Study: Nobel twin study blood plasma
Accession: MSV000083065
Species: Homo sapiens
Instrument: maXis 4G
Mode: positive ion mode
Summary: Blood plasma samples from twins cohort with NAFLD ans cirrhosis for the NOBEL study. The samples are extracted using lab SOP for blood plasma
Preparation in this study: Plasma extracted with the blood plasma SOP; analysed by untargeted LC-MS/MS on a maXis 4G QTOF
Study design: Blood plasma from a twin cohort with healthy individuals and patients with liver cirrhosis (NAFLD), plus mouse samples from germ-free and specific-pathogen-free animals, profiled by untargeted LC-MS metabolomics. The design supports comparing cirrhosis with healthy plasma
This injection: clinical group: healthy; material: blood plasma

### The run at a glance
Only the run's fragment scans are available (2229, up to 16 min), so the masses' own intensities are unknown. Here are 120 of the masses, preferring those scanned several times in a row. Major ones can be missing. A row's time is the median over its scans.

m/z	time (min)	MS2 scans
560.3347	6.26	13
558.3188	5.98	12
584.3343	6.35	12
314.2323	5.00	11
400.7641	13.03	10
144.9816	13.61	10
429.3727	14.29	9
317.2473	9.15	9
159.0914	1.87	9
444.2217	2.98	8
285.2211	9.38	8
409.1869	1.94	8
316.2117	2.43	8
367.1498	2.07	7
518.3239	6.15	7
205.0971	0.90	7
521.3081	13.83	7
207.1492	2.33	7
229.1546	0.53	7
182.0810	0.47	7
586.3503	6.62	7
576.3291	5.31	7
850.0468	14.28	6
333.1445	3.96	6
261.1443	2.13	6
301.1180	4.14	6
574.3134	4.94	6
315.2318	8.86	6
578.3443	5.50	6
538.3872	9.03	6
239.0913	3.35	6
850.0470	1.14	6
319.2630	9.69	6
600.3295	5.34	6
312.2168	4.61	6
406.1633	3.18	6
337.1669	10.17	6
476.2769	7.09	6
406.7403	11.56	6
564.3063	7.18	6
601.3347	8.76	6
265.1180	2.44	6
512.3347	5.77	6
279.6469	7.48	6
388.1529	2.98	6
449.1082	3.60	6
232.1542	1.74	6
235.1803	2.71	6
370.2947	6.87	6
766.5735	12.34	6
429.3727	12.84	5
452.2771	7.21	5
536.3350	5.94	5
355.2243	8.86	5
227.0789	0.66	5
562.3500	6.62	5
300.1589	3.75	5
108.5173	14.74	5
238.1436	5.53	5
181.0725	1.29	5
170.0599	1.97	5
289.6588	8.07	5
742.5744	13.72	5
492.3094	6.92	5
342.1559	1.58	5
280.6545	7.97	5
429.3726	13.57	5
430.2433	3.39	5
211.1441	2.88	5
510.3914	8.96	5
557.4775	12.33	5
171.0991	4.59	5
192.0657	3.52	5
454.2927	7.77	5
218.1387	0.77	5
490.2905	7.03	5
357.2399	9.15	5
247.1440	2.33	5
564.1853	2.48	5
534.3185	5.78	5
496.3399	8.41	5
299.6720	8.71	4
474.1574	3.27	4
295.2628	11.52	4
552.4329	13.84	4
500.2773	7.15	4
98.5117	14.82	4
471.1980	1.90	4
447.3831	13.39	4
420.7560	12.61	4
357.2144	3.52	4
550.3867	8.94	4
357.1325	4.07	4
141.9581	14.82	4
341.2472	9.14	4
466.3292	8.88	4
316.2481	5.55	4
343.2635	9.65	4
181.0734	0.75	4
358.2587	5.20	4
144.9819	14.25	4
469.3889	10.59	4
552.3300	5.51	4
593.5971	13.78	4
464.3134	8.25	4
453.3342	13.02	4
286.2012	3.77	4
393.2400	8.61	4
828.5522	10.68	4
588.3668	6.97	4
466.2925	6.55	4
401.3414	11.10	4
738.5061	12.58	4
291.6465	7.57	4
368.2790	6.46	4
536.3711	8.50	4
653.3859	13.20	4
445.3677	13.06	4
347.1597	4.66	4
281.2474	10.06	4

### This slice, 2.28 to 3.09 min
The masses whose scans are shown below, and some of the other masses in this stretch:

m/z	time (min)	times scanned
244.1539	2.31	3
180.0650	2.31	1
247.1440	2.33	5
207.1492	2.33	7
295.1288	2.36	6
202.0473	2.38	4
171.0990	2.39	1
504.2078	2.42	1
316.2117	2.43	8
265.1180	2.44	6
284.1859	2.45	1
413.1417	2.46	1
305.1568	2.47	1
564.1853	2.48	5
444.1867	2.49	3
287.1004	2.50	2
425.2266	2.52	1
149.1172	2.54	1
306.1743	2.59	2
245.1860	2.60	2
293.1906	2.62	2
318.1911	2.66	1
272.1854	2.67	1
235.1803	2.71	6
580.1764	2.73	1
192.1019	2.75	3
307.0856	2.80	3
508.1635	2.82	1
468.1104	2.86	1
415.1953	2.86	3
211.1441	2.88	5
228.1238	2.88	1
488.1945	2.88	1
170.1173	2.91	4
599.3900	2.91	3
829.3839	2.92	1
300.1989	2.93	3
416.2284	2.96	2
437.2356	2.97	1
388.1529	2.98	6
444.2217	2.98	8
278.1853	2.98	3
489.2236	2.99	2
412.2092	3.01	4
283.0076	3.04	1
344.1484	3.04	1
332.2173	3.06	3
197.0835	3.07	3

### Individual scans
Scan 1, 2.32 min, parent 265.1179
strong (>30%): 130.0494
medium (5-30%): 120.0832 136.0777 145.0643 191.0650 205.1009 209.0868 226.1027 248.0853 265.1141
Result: Likely Phenylacetylglutamine, NC(=O)CCC(NC(=O)Cc1ccccc1)C(=O)O or a close isomer (C13H16N2O4, [M+H]+). Class: Carboxylic acids and derivatives.
Fragment ions: 130.0494 C5H8NO3+; 145.0643 C10H9O+
Possible structures for C13H16N2O4 [M+H]+ (probability): 0.36 Phenylacetylglutamine, NC(=O)CCC(NC(=O)Cc1ccccc1)C(=O)O; 0.64 not listed

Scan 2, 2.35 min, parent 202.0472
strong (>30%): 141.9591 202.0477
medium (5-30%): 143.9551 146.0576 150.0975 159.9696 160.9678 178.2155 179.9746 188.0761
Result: Tentative composition C9H9NNaO3+. This ion alone may not settle the call. Much of the strong signal is not assigned to this ion.

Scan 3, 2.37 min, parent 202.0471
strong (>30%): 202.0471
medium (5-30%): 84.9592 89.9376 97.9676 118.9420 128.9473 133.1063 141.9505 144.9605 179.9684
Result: Tentative composition C9H9NNaO3+. This ion alone may not settle the call.

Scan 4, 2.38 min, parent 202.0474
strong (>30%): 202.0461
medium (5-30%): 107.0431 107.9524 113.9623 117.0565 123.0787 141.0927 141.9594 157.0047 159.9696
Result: Tentative composition C9H9NNaO3+. This ion alone may not settle the call.

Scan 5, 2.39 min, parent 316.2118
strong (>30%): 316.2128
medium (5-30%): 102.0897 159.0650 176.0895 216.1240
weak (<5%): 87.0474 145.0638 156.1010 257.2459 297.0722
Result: Tentative composition C16H30NO5+. This scan alone may not settle the call.

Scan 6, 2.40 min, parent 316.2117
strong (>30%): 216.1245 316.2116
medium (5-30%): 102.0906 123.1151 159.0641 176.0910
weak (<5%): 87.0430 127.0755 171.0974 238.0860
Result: Ion C16H30NO5+, likely [M+H]+ of C16H29NO5; structure open.

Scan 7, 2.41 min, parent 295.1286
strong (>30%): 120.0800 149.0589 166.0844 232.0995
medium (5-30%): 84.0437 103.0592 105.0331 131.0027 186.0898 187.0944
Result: Composition C14H19N2O5+; not identified further.

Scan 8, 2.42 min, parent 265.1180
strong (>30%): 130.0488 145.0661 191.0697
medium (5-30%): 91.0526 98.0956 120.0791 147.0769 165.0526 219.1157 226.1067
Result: [M+H]+ of C13H16N2O4; best candidate, uncertain: Phenylacetylglutamine, NC(=O)CCC(NC(=O)Cc1ccccc1)C(=O)O.
Fragment ions: 98.0956 C6H12N+; 130.0488 C5H8NO3+; 147.0769 C5H11N2O3+; 191.0697 C11H11O3+; 226.1067 C11H16NO4+
Possible structures for C13H16N2O4 [M+H]+ (probability): 0.56 Phenylacetylglutamine, NC(=O)CCC(NC(=O)Cc1ccccc1)C(=O)O; 0.44 not listed

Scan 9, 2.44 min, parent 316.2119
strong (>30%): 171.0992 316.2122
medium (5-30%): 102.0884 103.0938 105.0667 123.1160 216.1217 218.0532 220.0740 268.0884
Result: Tentative composition C16H30NO5+. This scan alone may not settle the call.

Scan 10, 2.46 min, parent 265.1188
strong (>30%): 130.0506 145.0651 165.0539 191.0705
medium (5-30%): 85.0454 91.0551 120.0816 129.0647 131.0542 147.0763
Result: Composition C13H17N2O4+; not identified further. This scan alone may not settle the call.
Fragment ions: 129.0647 C5H9N2O2+; 145.0651 C10H9O+; 147.0763 C5H11N2O3+; 165.0539 C9H9O3+; 191.0705 C11H11O3+

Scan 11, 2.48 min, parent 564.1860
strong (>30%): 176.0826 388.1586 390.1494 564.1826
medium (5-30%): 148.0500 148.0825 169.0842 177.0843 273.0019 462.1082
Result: Ion C25H31ClN5O8+, likely [M+H]+ of C25H30ClN5O8; structure open. This scan alone may not settle the call.
Fragment ions: 148.0500 C7H6N3O+; 169.0842 C4H14ClN4O+; 176.0826 C8H15ClNO+; 462.1082 C24H19ClN4O4+•; 564.1826 precursor
Possible structures for C25H30ClN5O8 [M+H]+ (probability): 0.15 O=C(O)C1OC(Oc2ccc(N3CCN(CCCn4nc5ccccn5c4=O)CC3)cc2Cl)C(O)C(O)C1O (in silico); 0.85 not listed

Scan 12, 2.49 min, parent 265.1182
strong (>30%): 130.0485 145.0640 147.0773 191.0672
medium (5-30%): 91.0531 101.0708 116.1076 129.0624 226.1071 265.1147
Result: Composition C13H17N2O4+; not identified further. This scan alone may not settle the call.

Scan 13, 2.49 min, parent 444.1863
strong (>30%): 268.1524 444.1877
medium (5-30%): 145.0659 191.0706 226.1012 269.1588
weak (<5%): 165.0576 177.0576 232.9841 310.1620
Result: Unassigned.

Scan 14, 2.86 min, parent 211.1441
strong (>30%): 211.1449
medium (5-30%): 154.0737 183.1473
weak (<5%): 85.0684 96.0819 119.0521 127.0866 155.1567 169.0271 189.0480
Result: Tentative composition C11H19N2O2+.

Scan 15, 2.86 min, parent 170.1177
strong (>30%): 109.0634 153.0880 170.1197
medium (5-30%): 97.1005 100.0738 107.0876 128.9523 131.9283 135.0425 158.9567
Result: Fragments with one fitting formula: 97.1005 C7H13+.

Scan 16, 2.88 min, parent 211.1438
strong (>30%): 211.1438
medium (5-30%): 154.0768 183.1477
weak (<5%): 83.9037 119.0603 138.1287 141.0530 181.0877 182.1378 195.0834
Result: Tentative composition C11H19N2O2+.

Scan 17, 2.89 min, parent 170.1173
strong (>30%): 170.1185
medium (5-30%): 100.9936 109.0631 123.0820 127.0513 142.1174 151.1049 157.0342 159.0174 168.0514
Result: Tentative composition C9H16NO2+. Much of the strong signal is not assigned to this ion.

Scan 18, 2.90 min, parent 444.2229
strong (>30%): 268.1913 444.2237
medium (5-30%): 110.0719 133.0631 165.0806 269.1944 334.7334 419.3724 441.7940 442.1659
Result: Precursor loses C6H8O6 to 268.1913.

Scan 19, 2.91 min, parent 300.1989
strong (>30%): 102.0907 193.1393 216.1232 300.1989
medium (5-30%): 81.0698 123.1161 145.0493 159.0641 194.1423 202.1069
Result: Fragments with one fitting formula: 123.1161 C9H15+, 102.0907 C5H12NO+, 81.0698 C6H9+.

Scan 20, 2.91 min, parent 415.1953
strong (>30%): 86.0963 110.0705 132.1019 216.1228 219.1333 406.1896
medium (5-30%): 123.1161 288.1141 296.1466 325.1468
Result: Fragments with one fitting formula: 132.1019 C6H14NO2+, 123.1161 C9H15+, 86.0963 C5H12N+.

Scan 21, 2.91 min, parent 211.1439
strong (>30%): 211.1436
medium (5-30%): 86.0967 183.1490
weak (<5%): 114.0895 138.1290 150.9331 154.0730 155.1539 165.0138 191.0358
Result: Tentatively Cyclo(proline-leucine), CC(C)CC1NC(=O)C2CCCN2C1=O or a related isomer (C11H18N2O2, [M+H]+). Class: Carboxylic acids and derivatives.
Fragment ions: 86.0967 C5H12N+; 154.0730 C7H10N2O2+•; 155.1539 C9H19N2+; 183.1490 C10H19N2O+; 211.1436 precursor

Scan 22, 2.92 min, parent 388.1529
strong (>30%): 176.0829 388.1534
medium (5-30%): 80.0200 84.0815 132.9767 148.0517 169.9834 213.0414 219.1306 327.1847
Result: Ion C19H23ClN5O2+, likely [M+H]+ of C19H22ClN5O2; structure open.

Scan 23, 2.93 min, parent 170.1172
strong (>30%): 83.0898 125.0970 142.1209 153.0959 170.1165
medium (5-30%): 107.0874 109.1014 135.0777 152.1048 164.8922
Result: Composition C9H16NO2+; not identified further. This scan alone may not settle the call.

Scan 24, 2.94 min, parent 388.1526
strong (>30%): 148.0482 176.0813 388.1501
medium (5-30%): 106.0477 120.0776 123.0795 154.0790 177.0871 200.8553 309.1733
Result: Unknown.

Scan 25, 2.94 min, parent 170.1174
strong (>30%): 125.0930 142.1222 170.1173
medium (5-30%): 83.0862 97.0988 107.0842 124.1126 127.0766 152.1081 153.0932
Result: Composition C9H16NO2+; not identified further. This scan alone may not settle the call.

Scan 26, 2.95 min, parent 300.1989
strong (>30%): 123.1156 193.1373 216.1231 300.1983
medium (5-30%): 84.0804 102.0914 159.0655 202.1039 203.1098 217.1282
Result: Fragments with one fitting formula: 102.0914 C5H12NO+, 84.0804 C5H10N+.

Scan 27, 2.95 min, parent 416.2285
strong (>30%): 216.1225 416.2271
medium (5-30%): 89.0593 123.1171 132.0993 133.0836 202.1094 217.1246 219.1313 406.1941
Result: Fragments with one fitting formula: 89.0593 C4H9O2+.

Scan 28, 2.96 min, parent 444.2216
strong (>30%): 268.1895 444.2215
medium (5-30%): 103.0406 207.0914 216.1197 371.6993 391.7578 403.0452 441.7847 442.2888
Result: Precursor loses C6H8O6 to 268.1895.

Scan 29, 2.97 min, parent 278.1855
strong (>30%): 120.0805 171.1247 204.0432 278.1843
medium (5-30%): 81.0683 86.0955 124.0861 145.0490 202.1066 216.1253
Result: Fragments with one fitting formula: 120.0805 C8H10N+.

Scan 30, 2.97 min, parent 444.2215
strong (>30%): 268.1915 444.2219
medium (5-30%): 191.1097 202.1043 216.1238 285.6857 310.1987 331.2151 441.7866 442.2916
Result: No annotation.

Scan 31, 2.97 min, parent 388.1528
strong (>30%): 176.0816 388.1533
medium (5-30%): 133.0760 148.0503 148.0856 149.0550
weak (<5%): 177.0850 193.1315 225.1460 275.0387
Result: [M+H]+ of C19H22ClN5O2; best candidate, uncertain: 4'-hydroxytrazodone, O=c1n(CCCN2CCN(c3ccc(O)c(Cl)c3)CC2)nc2ccccn12. Class: Diazinanes. This scan alone may not settle the call.
Fragment ions: 133.0760 C8H9N2+; 148.0503 C7H6N3O+; 148.0856 C8H10N3+; 176.0816 C9H10N3O+; 388.1533 precursor
Possible structures for C19H22ClN5O2 [M+H]+ (probability): 0.57 4'-hydroxytrazodone, O=c1n(CCCN2CCN(c3ccc(O)c(Cl)c3)CC2)nc2ccccn12; 0.03 O=c1n(CCC[N+]2([O-])CCN(c3cccc(Cl)c3)CC2)nc2ccccn12; 0.40 not listed

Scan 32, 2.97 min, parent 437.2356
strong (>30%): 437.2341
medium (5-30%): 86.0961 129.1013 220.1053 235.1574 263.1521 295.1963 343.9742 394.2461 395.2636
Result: Fragments with one fitting formula: 86.0961 C5H12N+.

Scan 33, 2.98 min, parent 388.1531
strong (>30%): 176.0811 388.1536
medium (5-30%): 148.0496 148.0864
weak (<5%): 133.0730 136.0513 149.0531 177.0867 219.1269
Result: Tentatively 4'-hydroxytrazodone, O=c1n(CCCN2CCN(c3ccc(O)c(Cl)c3)CC2)nc2ccccn12 or a related isomer (C19H22ClN5O2, [M+H]+). Class: Diazinanes.
Fragment ions: 148.0496 C7H6N3O+; 148.0864 C8H10N3+; 176.0811 C9H10N3O+; 388.1536 precursor
Possible structures for C19H22ClN5O2 [M+H]+ (probability): 0.37 4'-hydroxytrazodone, O=c1n(CCCN2CCN(c3ccc(O)c(Cl)c3)CC2)nc2ccccn12; 0.04 O=c1n(CCC[N+]2([O-])CCN(c3cccc(Cl)c3)CC2)nc2ccccn12; 0.59 not listed

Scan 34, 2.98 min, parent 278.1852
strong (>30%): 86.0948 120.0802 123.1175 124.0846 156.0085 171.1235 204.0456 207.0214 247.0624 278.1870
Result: Fragments with one fitting formula: 120.0802 C8H10N+.

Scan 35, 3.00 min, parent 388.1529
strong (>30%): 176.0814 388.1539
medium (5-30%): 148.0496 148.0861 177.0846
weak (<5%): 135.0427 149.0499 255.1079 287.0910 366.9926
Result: Tentatively 4'-hydroxytrazodone, O=c1n(CCCN2CCN(c3ccc(O)c(Cl)c3)CC2)nc2ccccn12 or a related isomer (C19H22ClN5O2, [M+H]+). Class: Diazinanes.
Fragment ions: 148.0496 C7H6N3O+; 148.0861 C8H10N3+; 176.0814 C9H10N3O+; 388.1539 precursor
Possible structures for C19H22ClN5O2 [M+H]+ (probability): 0.36 4'-hydroxytrazodone, O=c1n(CCCN2CCN(c3ccc(O)c(Cl)c3)CC2)nc2ccccn12; 0.04 O=c1n(CCC[N+]2([O-])CCN(c3cccc(Cl)c3)CC2)nc2ccccn12; 0.60 not listed

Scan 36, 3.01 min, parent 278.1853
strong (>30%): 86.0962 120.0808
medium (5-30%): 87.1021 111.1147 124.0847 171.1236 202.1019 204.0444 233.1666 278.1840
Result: Fragments with one fitting formula: 120.0808 C8H10N+, 86.0962 C5H12N+.

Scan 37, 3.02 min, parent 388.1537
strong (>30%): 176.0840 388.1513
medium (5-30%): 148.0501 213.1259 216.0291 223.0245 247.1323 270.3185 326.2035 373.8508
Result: Composition C19H23ClN5O2+; not identified further. This scan alone may not settle the call.

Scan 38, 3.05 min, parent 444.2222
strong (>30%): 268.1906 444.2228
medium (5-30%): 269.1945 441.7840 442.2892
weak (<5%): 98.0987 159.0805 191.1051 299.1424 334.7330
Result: Precursor loses C6H8O6 to 268.1906.

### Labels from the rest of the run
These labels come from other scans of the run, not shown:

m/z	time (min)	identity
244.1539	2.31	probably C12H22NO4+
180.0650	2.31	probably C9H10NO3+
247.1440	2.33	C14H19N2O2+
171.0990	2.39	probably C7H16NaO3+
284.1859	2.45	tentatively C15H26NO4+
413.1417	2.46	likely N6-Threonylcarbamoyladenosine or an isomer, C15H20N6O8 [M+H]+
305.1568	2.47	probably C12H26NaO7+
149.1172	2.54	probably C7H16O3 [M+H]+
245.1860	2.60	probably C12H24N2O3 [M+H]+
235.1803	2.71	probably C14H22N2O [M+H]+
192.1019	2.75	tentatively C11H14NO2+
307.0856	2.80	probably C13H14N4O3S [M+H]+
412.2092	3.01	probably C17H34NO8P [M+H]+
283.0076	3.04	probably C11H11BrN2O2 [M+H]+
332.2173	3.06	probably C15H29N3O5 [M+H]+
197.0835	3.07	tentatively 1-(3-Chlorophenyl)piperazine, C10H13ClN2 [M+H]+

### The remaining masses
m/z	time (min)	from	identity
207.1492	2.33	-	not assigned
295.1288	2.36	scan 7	probably C14H19N2O5+
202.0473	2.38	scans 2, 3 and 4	tentatively C9H9NNaO3+ (the spectrum may be mixed)
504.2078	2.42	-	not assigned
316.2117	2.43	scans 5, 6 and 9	probably C16H29NO5 [M+H]+
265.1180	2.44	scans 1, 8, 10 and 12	likely Phenylacetylglutamine or an isomer, C13H16N2O4 [M+H]+
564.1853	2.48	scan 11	probably C25H30ClN5O8 [M+H]+
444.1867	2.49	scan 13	not assigned
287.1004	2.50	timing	probably [M+Na]+ of the molecule that gives 265.1180 (likely Phenylacetylglutamine or an isomer)
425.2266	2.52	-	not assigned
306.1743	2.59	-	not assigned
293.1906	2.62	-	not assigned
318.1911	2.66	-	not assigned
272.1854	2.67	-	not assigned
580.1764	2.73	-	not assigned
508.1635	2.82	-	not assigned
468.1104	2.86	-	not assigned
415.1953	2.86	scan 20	not assigned
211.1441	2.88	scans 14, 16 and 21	tentatively Cyclo(proline-leucine) or an isomer, C11H18N2O2 [M+H]+
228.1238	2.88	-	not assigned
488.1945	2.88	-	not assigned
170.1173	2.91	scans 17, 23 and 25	tentatively C9H16NO2+ (the spectrum may be mixed)
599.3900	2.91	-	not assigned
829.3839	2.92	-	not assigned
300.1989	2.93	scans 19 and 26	not assigned
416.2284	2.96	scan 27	not assigned
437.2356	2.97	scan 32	not assigned
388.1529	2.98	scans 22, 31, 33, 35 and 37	tentatively 4'-hydroxytrazodone, C19H22ClN5O2 [M+H]+
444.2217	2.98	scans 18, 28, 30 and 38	not assigned
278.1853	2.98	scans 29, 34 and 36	not assigned
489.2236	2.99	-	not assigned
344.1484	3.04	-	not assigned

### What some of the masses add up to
- At 2.44 min, 2 masses probably come from one molecule, likely Phenylacetylglutamine or an isomer (C13H16N2O4): 265.1180 [M+H]+ and 287.1004 [M+Na]+.